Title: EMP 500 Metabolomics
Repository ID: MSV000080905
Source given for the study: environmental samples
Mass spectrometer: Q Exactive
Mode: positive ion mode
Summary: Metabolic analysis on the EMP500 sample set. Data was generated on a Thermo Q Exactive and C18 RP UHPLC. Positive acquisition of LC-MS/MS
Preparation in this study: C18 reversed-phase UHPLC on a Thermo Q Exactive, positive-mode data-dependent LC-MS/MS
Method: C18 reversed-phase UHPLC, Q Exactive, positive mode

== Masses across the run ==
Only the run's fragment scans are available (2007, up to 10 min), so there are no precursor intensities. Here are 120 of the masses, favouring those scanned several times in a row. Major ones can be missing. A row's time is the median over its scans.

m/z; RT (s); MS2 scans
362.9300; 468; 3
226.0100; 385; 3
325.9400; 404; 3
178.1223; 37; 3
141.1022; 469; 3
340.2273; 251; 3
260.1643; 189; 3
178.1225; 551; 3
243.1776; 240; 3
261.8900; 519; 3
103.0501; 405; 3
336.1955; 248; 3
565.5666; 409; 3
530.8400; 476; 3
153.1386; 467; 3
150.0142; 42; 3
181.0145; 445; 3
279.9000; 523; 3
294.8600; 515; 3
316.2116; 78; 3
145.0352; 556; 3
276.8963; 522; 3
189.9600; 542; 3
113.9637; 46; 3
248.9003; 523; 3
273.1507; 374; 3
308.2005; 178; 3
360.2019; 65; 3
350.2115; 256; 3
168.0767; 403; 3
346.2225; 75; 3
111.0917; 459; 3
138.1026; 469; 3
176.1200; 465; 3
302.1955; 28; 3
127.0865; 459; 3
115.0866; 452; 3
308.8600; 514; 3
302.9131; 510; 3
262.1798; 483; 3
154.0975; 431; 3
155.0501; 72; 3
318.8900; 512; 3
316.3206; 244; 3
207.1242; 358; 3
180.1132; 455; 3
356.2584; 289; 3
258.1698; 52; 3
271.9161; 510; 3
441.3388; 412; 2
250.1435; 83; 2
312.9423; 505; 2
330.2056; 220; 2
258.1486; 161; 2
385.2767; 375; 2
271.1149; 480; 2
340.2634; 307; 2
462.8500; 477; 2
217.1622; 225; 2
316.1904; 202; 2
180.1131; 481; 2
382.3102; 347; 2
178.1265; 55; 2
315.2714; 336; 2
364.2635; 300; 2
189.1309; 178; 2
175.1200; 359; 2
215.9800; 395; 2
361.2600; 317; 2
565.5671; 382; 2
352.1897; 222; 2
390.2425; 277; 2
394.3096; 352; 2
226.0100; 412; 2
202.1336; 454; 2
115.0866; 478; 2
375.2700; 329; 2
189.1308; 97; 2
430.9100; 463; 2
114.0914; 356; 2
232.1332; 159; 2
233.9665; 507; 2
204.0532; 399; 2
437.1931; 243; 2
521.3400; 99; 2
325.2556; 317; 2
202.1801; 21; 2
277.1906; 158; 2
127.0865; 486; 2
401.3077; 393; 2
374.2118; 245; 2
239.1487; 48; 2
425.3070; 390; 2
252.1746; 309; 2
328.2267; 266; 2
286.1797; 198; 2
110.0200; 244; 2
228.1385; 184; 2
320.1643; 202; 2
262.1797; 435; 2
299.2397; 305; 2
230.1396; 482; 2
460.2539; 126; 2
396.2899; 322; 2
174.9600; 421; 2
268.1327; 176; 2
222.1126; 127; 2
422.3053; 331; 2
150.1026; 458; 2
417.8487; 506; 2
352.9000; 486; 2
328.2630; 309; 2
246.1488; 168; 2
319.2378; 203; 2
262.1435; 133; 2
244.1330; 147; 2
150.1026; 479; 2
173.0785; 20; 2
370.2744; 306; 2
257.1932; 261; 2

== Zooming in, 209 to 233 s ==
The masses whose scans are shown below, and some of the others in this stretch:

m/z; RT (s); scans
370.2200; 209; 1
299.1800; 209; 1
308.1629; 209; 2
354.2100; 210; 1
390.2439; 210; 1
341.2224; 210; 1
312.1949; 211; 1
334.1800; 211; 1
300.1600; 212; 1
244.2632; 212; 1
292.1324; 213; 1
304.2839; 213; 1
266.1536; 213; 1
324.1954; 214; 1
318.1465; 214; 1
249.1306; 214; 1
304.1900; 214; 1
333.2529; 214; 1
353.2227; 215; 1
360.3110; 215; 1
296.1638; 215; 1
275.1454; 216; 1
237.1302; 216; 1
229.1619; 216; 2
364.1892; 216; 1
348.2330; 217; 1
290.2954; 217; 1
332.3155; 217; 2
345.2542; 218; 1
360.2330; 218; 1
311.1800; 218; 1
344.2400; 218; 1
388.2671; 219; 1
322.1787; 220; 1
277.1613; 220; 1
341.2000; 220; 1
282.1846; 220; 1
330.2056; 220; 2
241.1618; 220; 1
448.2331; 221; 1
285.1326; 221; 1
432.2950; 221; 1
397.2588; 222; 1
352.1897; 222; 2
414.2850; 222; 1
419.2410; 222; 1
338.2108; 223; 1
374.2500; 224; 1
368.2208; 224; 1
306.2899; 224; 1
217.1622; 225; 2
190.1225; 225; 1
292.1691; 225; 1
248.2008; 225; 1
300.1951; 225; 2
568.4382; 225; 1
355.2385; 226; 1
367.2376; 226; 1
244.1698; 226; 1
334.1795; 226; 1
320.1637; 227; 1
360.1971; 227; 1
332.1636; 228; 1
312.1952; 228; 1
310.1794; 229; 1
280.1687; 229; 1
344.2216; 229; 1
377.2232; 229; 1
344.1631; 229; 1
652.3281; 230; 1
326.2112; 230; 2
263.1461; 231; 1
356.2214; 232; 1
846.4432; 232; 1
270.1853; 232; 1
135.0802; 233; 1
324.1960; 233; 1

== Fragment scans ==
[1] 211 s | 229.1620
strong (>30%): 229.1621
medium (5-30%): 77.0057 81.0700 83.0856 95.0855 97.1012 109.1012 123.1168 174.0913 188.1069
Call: Likely formula C13H24OS ([M+H]+, ion C13H25OS+). A better scan would help confirm this.
Fragment ions:
77.0057 = C2H5OS+
81.0700 = C6H9+
83.0856 = C6H11+
95.0855 = C7H11+
97.1012 = C7H13+
109.1012 = C8H13+
123.1168 = C9H15+
229.1621 = precursor

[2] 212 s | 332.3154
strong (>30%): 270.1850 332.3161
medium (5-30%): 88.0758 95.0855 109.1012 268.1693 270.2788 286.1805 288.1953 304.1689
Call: Best ion formula, uncertain: C19H42NO3+.

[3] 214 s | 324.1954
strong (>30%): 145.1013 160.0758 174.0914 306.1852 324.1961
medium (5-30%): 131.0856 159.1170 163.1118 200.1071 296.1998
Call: The ion is C21H26NO2+.
Fragment ions:
131.0856 = C10H11+
145.1013 = C11H13+
159.1170 = C12H15+
160.0758 = C10H10NO+
163.1118 = C11H15O+
174.0914 = C11H12NO+
200.1071 = C13H14NO+
296.1998 = C20H26NO+ loss of CO
306.1852 = C21H24NO+ loss of H2O
324.1961 = precursor

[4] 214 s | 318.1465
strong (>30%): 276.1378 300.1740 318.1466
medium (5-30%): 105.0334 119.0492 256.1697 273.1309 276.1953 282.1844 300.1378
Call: Formula: undetermined. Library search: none.

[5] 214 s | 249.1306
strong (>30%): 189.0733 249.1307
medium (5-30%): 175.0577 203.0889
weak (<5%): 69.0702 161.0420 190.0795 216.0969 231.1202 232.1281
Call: The ion is C15H21OS+.
Fragment ions:
69.0702 = C5H9+
161.0420 = C10H9S+ loss of C5H12O
175.0577 = C11H11S+ loss of C4H10O
189.0733 = C12H13S+ loss of C3H8O
203.0889 = C13H15S+ loss of C2H6O
216.0969 = C14H16S+•
231.1202 = C15H19S+ loss of H2O
232.1281 = C15H20S+•
249.1307 = precursor

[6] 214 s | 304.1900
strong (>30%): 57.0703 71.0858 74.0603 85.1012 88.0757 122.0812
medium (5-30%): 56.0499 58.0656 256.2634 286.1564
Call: Best ion formula, uncertain: C18H26NO3+.
Fragment ions:
56.0499 = C3H6N+
57.0703 = C4H9+
58.0656 = C3H8N+
71.0858 = C5H11+
74.0603 = C3H8NO+
85.1012 = C6H13+
88.0757 = C4H10NO+
122.0812 = C4H12NO3+
286.1564 = C18H22O3+•

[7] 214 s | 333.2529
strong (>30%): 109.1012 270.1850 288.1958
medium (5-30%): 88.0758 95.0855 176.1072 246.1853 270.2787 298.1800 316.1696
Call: Neutral losses: C2H7N to 288.1958. By mass alone: 109.1012 C8H13+, 95.0855 C7H11+, 88.0758 C4H10NO+. Tentative formulas, best first: C20H33N2O2+, score 0.28. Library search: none.

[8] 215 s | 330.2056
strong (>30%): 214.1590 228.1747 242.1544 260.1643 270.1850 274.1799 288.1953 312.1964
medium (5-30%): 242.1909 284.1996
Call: The ion is C20H28NO3+.
Fragment ions:
214.1590 = C15H20N+
228.1747 = C16H22N+
242.1544 = C16H20NO+ loss of C4H8O2
242.1909 = C17H24N+ loss of C3H4O3
260.1643 = C16H22NO2+ loss of C4H6O
270.1850 = C18H24NO+ loss of C2H4O2
274.1799 = C17H24NO2+ loss of C3H4O
288.1953 = C18H26NO2+ loss of C2H2O
312.1964 = C20H26NO2+ loss of H2O

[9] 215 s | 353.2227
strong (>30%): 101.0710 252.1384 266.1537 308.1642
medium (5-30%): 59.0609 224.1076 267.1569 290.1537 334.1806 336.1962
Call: Formula only (level 4): ion C22H29N2O2+; adduct uncertain.
Fragment ions:
59.0609 = C2H7N2+
101.0710 = C4H9N2O+
224.1076 = C15H14NO+
252.1384 = C17H18NO+
266.1537 = C18H20NO+ loss of C4H9NO
290.1537 = C20H20NO+
308.1642 = C20H22NO2+ loss of C2H7N
336.1962 = C22H26NO2+ loss of NH3

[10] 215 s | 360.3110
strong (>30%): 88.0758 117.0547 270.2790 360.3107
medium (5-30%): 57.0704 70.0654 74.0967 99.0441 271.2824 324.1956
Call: Best ion formula, uncertain: C20H42NO4+. A better scan would help confirm this.
Fragment ions:
57.0704 = C4H9+
99.0441 = C5H7O2+
117.0547 = C5H9O3+
270.2790 = C17H36NO+ loss of C3H6O3
360.3107 = precursor

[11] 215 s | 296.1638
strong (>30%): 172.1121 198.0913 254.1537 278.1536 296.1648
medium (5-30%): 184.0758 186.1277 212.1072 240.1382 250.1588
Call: Best ion formula, uncertain: C19H22NO2+.
Fragment ions:
172.1121 = C12H14N+
184.0758 = C12H10NO+
186.1277 = C13H16N+
198.0913 = C13H12NO+ loss of C6H10O
212.1072 = C14H14NO+ loss of C5H8O
240.1382 = C16H18NO+ loss of C3H4O
250.1588 = C18H20N+ loss of CH2O2
254.1537 = C17H20NO+ loss of C2H2O
278.1536 = C19H20NO+ loss of H2O
296.1648 = precursor

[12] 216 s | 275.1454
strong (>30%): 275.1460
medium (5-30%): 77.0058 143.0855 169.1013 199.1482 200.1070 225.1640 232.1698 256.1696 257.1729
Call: By mass alone: 169.1013 C13H13+, 143.0855 C11H11+. Formula: undetermined. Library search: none.

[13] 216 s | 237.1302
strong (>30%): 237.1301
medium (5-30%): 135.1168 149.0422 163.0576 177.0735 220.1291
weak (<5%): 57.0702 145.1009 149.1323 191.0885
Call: The ion is C14H21OS+.
Fragment ions:
57.0702 = C4H9+
135.1168 = C10H15+
145.1009 = C11H13+ loss of C3H8OS
149.0422 = C9H9S+ loss of C5H12O
149.1323 = C11H17+ loss of C3H4OS
163.0576 = C10H11S+ loss of C4H10O
177.0735 = C11H13S+ loss of C3H8O
191.0885 = C12H15S+ loss of C2H6O
220.1291 = C14H20S+•
237.1301 = precursor

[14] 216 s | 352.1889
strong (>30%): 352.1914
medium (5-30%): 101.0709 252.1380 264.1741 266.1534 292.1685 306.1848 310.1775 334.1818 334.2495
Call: Best ion formula, uncertain: C22H26NO3+. A better scan would help confirm this.
Fragment ions:
252.1380 = C17H18NO+
264.1741 = C19H22N+ loss of C3H4O3
266.1534 = C18H20NO+ loss of C4H6O2
292.1685 = C20H22NO+ loss of C2H4O2
306.1848 = C21H24NO+ loss of CH2O2
334.1818 = C22H24NO2+ loss of H2O
352.1914 = precursor

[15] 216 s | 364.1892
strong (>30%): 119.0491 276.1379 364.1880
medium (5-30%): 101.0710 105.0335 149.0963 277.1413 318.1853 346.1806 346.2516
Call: Best ion formula, uncertain: C21H27NNaO3+. This ion alone may not settle the call.
Fragment ions:
105.0335 = C7H5O+
119.0491 = C8H7O+
149.0963 = C10H13O+
276.1379 = C19H18NO+
364.1880 = precursor

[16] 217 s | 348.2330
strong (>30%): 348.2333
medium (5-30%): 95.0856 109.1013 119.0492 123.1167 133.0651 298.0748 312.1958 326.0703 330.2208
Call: Likely formula C24H29NO ([M+H]+, ion C24H30NO+). A better scan would help confirm this.
Fragment ions:
95.0856 = C7H11+
109.1013 = C8H13+
119.0492 = C8H7O+
123.1167 = C9H15+
133.0651 = C9H9O+
330.2208 = C24H28N+ loss of H2O
348.2333 = precursor

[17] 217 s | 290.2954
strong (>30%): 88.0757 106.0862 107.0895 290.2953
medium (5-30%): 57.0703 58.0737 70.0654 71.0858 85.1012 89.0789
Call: By mass alone: 88.0757 C4H10NO+, 85.1012 C6H13+, 71.0858 C5H11+, 70.0654 C4H8N+, 57.0703 C4H9+. Formula: undetermined. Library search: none.

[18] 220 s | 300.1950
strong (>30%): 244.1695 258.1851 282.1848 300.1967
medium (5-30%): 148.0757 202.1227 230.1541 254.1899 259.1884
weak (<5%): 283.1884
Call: Best ion formula, uncertain: C19H26NO2+.
Fragment ions:
148.0757 = C9H10NO+
202.1227 = C13H16NO+ loss of C6H10O
230.1541 = C15H20NO+ loss of C4H6O
244.1695 = C16H22NO+ loss of C3H4O
254.1899 = C18H24N+ loss of CH2O2
258.1851 = C17H24NO+ loss of C2H2O
282.1848 = C19H24NO+ loss of H2O
300.1967 = precursor

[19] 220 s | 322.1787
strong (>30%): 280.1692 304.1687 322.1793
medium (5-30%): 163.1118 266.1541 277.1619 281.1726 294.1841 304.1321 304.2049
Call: Neutral losses: H2O to 304.1687, CO to 294.1841, C2H2O to 280.1692. Tentative formulas, best first: C21H24NO2+, score 0.78; C13H28N3O4S+, score 0.10. Top candidate: [M+H]+ of C21H23NO2. Under C21H24NO2+: fragments: 304.1687 C21H22NO+, 294.1841 C20H24NO+, 280.1692 C19H22NO+, 266.1541 C18H20NO+, 163.1118 C11H15O+. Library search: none.

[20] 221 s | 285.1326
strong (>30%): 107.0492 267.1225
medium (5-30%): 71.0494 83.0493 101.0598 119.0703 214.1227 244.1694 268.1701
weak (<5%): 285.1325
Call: The ion is C14H21O6+. Class: Fatty Acyls.
Fragment ions:
71.0494 = C4H7O+
83.0493 = C5H7O+
101.0598 = C5H9O2+
107.0492 = C7H7O+
119.0703 = C5H11O3+
267.1225 = C14H19O5+ loss of H2O
285.1325 = precursor

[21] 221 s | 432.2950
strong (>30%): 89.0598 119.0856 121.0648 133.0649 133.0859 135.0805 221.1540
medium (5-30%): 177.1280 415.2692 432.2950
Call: Best ion formula, uncertain: C22H42NO7+.
Fragment ions:
89.0598 = C4H9O2+
119.0856 = C9H11+
121.0648 = C8H9O+
133.0649 = C9H9O+
133.0859 = C6H13O3+
135.0805 = C9H11O+
177.1280 = C12H17O+
221.1540 = C14H21O2+
415.2692 = C22H39O7+ loss of NH3
432.2950 = precursor

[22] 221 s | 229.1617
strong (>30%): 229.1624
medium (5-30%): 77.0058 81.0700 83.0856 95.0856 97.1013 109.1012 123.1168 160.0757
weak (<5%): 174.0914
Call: Likely formula C13H24OS ([M+H]+, ion C13H25OS+).
Fragment ions:
77.0058 = C2H5OS+
81.0700 = C6H9+
83.0856 = C6H11+
95.0856 = C7H11+
97.1013 = C7H13+
109.1012 = C8H13+
123.1168 = C9H15+
229.1624 = precursor

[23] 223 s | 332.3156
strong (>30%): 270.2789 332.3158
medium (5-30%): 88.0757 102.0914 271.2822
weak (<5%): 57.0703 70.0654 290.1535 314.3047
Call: Likely formula C19H41NO3 ([M+H]+, ion C19H42NO3+).
Chance of each structure for C19H41NO3 [M+H]+:
0.20 CCCCCCCCCCCCCN(CCO)CCOCCO (in silico)
0.80 none of these
Fragment ions:
57.0703 = C4H9+
70.0654 = C4H8N+
88.0757 = C4H10NO+
102.0914 = C5H12NO+
270.2789 = C17H36NO+ loss of C2H6O2
314.3047 = C19H40NO2+ loss of H2O
332.3158 = precursor

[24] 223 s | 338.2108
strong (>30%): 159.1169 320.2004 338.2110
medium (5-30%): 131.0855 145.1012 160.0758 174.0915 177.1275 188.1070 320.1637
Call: Best ion formula, uncertain: C22H28NO2+.
Fragment ions:
131.0855 = C10H11+
145.1012 = C11H13+
159.1169 = C12H15+
160.0758 = C10H10NO+
174.0915 = C11H12NO+
177.1275 = C12H17O+
188.1070 = C12H14NO+
320.2004 = C22H26NO+ loss of H2O
338.2110 = precursor

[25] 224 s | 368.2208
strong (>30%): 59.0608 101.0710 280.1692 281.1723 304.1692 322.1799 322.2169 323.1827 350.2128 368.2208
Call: Best ion formula, uncertain: C21H31NNaO3+. This ion alone may not settle the call.

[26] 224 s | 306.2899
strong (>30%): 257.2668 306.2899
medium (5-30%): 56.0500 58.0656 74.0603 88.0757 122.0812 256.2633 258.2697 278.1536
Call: By mass alone: 88.0757 C4H10NO+, 74.0603 C3H8NO+, 58.0656 C3H8N+, 56.0500 C3H6N+. Formula: undetermined. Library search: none.

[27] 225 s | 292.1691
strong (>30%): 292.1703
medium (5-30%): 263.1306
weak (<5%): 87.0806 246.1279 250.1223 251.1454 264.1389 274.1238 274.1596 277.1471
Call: Best ion formula, uncertain: C20H22NO+.
Fragment ions:
87.0806 = C5H11O+
246.1279 = C18H16N+ loss of C2H6O
250.1223 = C17H16NO+ loss of C3H6
263.1306 = C18H17NO+•
264.1389 = C18H18NO+ loss of C2H4
274.1596 = C20H20N+ loss of H2O
277.1471 = C19H19NO+•
292.1703 = precursor

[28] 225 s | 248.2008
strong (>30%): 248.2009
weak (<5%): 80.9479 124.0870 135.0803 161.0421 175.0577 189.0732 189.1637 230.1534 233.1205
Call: Best ion formula, uncertain: C16H26NO+. A better scan would help confirm this.

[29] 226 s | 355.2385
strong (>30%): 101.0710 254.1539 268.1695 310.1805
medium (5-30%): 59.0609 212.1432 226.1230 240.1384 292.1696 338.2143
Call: Best ion formula, uncertain: C22H31N2O2+.
Fragment ions:
59.0609 = C2H7N2+
101.0710 = C4H9N2O+
212.1432 = C15H18N+
226.1230 = C15H16NO+
240.1384 = C16H18NO+
254.1539 = C17H20NO+
268.1695 = C18H22NO+ loss of C4H9NO
292.1696 = C20H22NO+
310.1805 = C20H24NO2+ loss of C2H7N

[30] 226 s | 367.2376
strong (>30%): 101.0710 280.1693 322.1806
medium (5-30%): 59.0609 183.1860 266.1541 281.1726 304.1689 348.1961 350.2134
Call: Likely formula C23H30N2O2 ([M+H]+, ion C23H31N2O2+).
Fragment ions:
59.0609 = C2H7N2+
101.0710 = C4H9N2O+
183.1860 = C11H23N2+
266.1541 = C18H20NO+
280.1693 = C19H22NO+ loss of C4H9NO
304.1689 = C21H22NO+
322.1806 = C21H24NO2+ loss of C2H7N

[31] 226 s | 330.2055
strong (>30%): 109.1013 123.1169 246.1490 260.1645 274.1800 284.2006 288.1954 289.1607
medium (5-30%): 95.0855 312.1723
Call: The ion is C20H28NO3+.
Fragment ions:
95.0855 = C7H11+
109.1013 = C8H13+
123.1169 = C9H15+
246.1490 = C15H20NO2+ loss of C5H8O
260.1645 = C16H22NO2+ loss of C4H6O
274.1800 = C17H24NO2+ loss of C3H4O
284.2006 = C19H26NO+ loss of CH2O2
288.1954 = C18H26NO2+ loss of C2H2O
312.1723 = C20H24O3+•

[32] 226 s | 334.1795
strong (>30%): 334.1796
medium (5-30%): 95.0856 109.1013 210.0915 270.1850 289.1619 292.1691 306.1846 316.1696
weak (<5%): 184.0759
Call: Neutral losses: H2O to 316.1696, CO to 306.1846, C2H2O to 292.1691. Tentative formulas, best first: C22H24NO2+, score 0.82; C14H28N3O4S+, score 0.18. Top candidate: [M+H]+ of C22H23NO2. Under C22H24NO2+: assigned ions: 316.1696 C22H22NO+, 306.1846 C21H24NO+, 292.1691 C20H22NO+, 210.0915 C14H12NO+, 184.0759 C12H10NO+, 109.1013 C8H13+, 95.0856 C7H11+. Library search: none.

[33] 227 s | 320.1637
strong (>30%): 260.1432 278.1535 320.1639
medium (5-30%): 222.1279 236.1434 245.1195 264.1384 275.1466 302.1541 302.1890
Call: Best ion formula, uncertain: C21H22NO2+.
Fragment ions:
222.1279 = C16H16N+ loss of C5H6O2
236.1434 = C17H18N+ loss of C4H4O2
245.1195 = C18H15N+•
260.1432 = C19H18N+ loss of C2H4O2
264.1384 = C18H18NO+ loss of C3H4O
278.1535 = C19H20NO+ loss of C2H2O
302.1541 = C21H20NO+ loss of H2O
320.1639 = precursor

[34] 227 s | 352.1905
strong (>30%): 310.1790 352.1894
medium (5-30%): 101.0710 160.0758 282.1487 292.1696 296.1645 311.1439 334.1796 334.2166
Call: Best ion formula, uncertain: C22H26NO3+. A better scan would help confirm this.
Fragment ions:
160.0758 = C10H10NO+
282.1487 = C18H20NO2+ loss of C4H6O
292.1696 = C20H22NO+ loss of C2H4O2
296.1645 = C19H22NO2+ loss of C3H4O
310.1790 = C20H24NO2+ loss of C2H2O
334.1796 = C22H24NO2+ loss of H2O
352.1894 = precursor

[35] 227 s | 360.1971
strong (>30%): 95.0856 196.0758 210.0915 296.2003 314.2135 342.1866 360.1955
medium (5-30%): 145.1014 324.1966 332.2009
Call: Neutral losses: H2O to 342.1866. Tentative formulas, best first: C24H26NO2+, score 0.72; C21H27FNO3+, score 0.25. Top candidate: [M+H]+ of C24H25NO2. Under C24H26NO2+: fragments: 342.1866 C24H24NO+, 332.2009 C23H26NO+, 210.0915 C14H12NO+, 196.0758 C13H10NO+, 145.1014 C11H13+, 95.0856 C7H11+. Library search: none.

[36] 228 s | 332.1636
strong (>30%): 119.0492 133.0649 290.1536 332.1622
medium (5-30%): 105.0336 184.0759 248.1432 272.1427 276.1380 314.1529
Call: Likely formula C20H23NO2 ([M+Na]+, ion C20H23NNaO2+). This ion alone may not settle the call.
Fragment ions:
105.0336 = C7H5O+
119.0492 = C8H7O+
133.0649 = C9H9O+
184.0759 = C12H10NO+
248.1432 = C18H18N+ loss of C2H5NaO2
272.1427 = C20H18N+
276.1380 = C19H18NO+
290.1536 = C20H20NO+
314.1529 = C20H21NNaO+ loss of H2O
332.1622 = precursor

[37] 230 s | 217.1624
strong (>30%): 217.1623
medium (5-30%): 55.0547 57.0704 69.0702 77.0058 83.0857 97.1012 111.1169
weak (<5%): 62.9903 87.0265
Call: Likely formula C12H24OS ([M+H]+, ion C12H25OS+).
Chance of each structure for C12H24OS [M+H]+:
0.10 CCCCCCCCCCCC=S=O (in silico)
0.90 none of these
Fragment ions:
55.0547 = C4H7+
57.0704 = C4H9+
62.9903 = CH3OS+
69.0702 = C5H9+
77.0058 = C2H5OS+
83.0857 = C6H11+
87.0265 = C4H7S+
97.1012 = C7H13+
111.1169 = C8H15+
217.1623 = precursor

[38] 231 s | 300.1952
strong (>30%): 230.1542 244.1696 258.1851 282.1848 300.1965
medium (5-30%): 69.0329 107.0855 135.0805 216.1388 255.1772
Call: Best ion formula, uncertain: C19H26NO2+.
Fragment ions:
69.0329 = C4H5O+
107.0855 = C8H11+
135.0805 = C9H11O+
216.1388 = C14H18NO+ loss of C5H8O
230.1542 = C15H20NO+ loss of C4H6O
244.1696 = C16H22NO+ loss of C3H4O
258.1851 = C17H24NO+ loss of C2H2O
282.1848 = C19H24NO+ loss of H2O
300.1965 = precursor

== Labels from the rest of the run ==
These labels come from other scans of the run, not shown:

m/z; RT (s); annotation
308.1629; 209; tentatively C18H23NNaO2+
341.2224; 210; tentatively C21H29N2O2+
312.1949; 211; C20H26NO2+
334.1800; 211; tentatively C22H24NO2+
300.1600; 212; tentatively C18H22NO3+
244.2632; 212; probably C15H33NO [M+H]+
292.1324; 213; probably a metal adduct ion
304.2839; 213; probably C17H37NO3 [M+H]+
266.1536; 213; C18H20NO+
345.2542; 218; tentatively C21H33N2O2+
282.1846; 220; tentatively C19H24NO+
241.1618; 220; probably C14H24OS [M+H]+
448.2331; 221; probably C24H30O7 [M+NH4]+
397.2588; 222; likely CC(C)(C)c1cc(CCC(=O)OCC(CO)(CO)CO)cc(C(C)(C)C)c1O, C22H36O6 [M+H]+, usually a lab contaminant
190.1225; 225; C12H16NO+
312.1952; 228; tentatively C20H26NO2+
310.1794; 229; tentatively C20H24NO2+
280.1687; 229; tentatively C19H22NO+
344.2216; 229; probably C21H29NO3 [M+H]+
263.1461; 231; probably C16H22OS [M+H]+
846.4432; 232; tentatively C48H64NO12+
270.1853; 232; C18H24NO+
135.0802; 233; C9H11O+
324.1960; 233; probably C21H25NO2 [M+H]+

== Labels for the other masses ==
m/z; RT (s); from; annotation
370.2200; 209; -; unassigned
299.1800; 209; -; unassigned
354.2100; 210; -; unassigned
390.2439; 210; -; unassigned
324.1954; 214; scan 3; C21H26NO2+
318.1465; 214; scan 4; unassigned
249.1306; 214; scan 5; C15H21OS+
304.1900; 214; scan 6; tentatively C18H26NO3+
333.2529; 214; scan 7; unassigned
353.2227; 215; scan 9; C22H29N2O2+
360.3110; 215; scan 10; tentatively C20H42NO4+
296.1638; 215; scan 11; tentatively C19H22NO2+
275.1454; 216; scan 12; unassigned
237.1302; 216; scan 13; C14H21OS+
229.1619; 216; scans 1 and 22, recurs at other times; probably C13H24OS [M+H]+ (perhaps background, or a peak's tail)
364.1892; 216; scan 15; tentatively C21H27NNaO3+
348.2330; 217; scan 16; probably C24H29NO [M+H]+
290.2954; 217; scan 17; unassigned
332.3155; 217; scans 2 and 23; probably C19H41NO3 [M+H]+
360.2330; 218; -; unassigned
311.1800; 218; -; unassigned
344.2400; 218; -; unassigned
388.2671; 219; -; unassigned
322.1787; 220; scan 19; unassigned
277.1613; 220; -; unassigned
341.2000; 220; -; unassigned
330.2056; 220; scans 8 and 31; C20H28NO3+
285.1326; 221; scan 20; C14H21O6+
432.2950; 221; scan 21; tentatively C22H42NO7+
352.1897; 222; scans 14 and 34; tentatively C22H26NO3+
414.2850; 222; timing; probably [M+NH4]+ of the molecule that gives 397.2588 (C22H36O6), usually a lab contaminant
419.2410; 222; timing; probably [M+Na]+ of the molecule that gives 397.2588 (C22H36O6), usually a lab contaminant
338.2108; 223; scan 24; tentatively C22H28NO2+
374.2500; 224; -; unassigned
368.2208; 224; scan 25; tentatively C21H31NNaO3+
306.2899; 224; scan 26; unassigned
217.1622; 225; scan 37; probably C12H24OS [M+H]+
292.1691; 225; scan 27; tentatively C20H22NO+
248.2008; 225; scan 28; tentatively C16H26NO+
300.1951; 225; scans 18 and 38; tentatively C19H26NO2+
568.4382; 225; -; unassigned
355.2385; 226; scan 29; tentatively C22H31N2O2+
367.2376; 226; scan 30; probably C23H30N2O2 [M+H]+
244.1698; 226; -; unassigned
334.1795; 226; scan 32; unassigned
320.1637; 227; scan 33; tentatively C21H22NO2+
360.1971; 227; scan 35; unassigned
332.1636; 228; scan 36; probably C20H23NO2 [M+Na]+
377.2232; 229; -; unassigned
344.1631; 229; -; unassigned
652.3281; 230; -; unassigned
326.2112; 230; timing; probably [M+H-H2O]+ of the molecule that gives 344.2216 (C21H29NO3)
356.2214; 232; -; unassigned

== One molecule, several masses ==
- At 222 s, 3 masses probably come from one molecule, likely CC(C)(C)c1cc(CCC(=O)OCC(CO)(CO)CO)cc(C(C)(C)C)c1O (C22H36O6), usually a lab contaminant: 397.2588 [M+H]+, 419.2410 [M+Na]+ and 414.2850 [M+NH4]+.
- At 229 s, 2 masses probably come from one molecule, C21H29NO3: 344.2216 [M+H]+ and 326.2112 [M+H-H2O]+.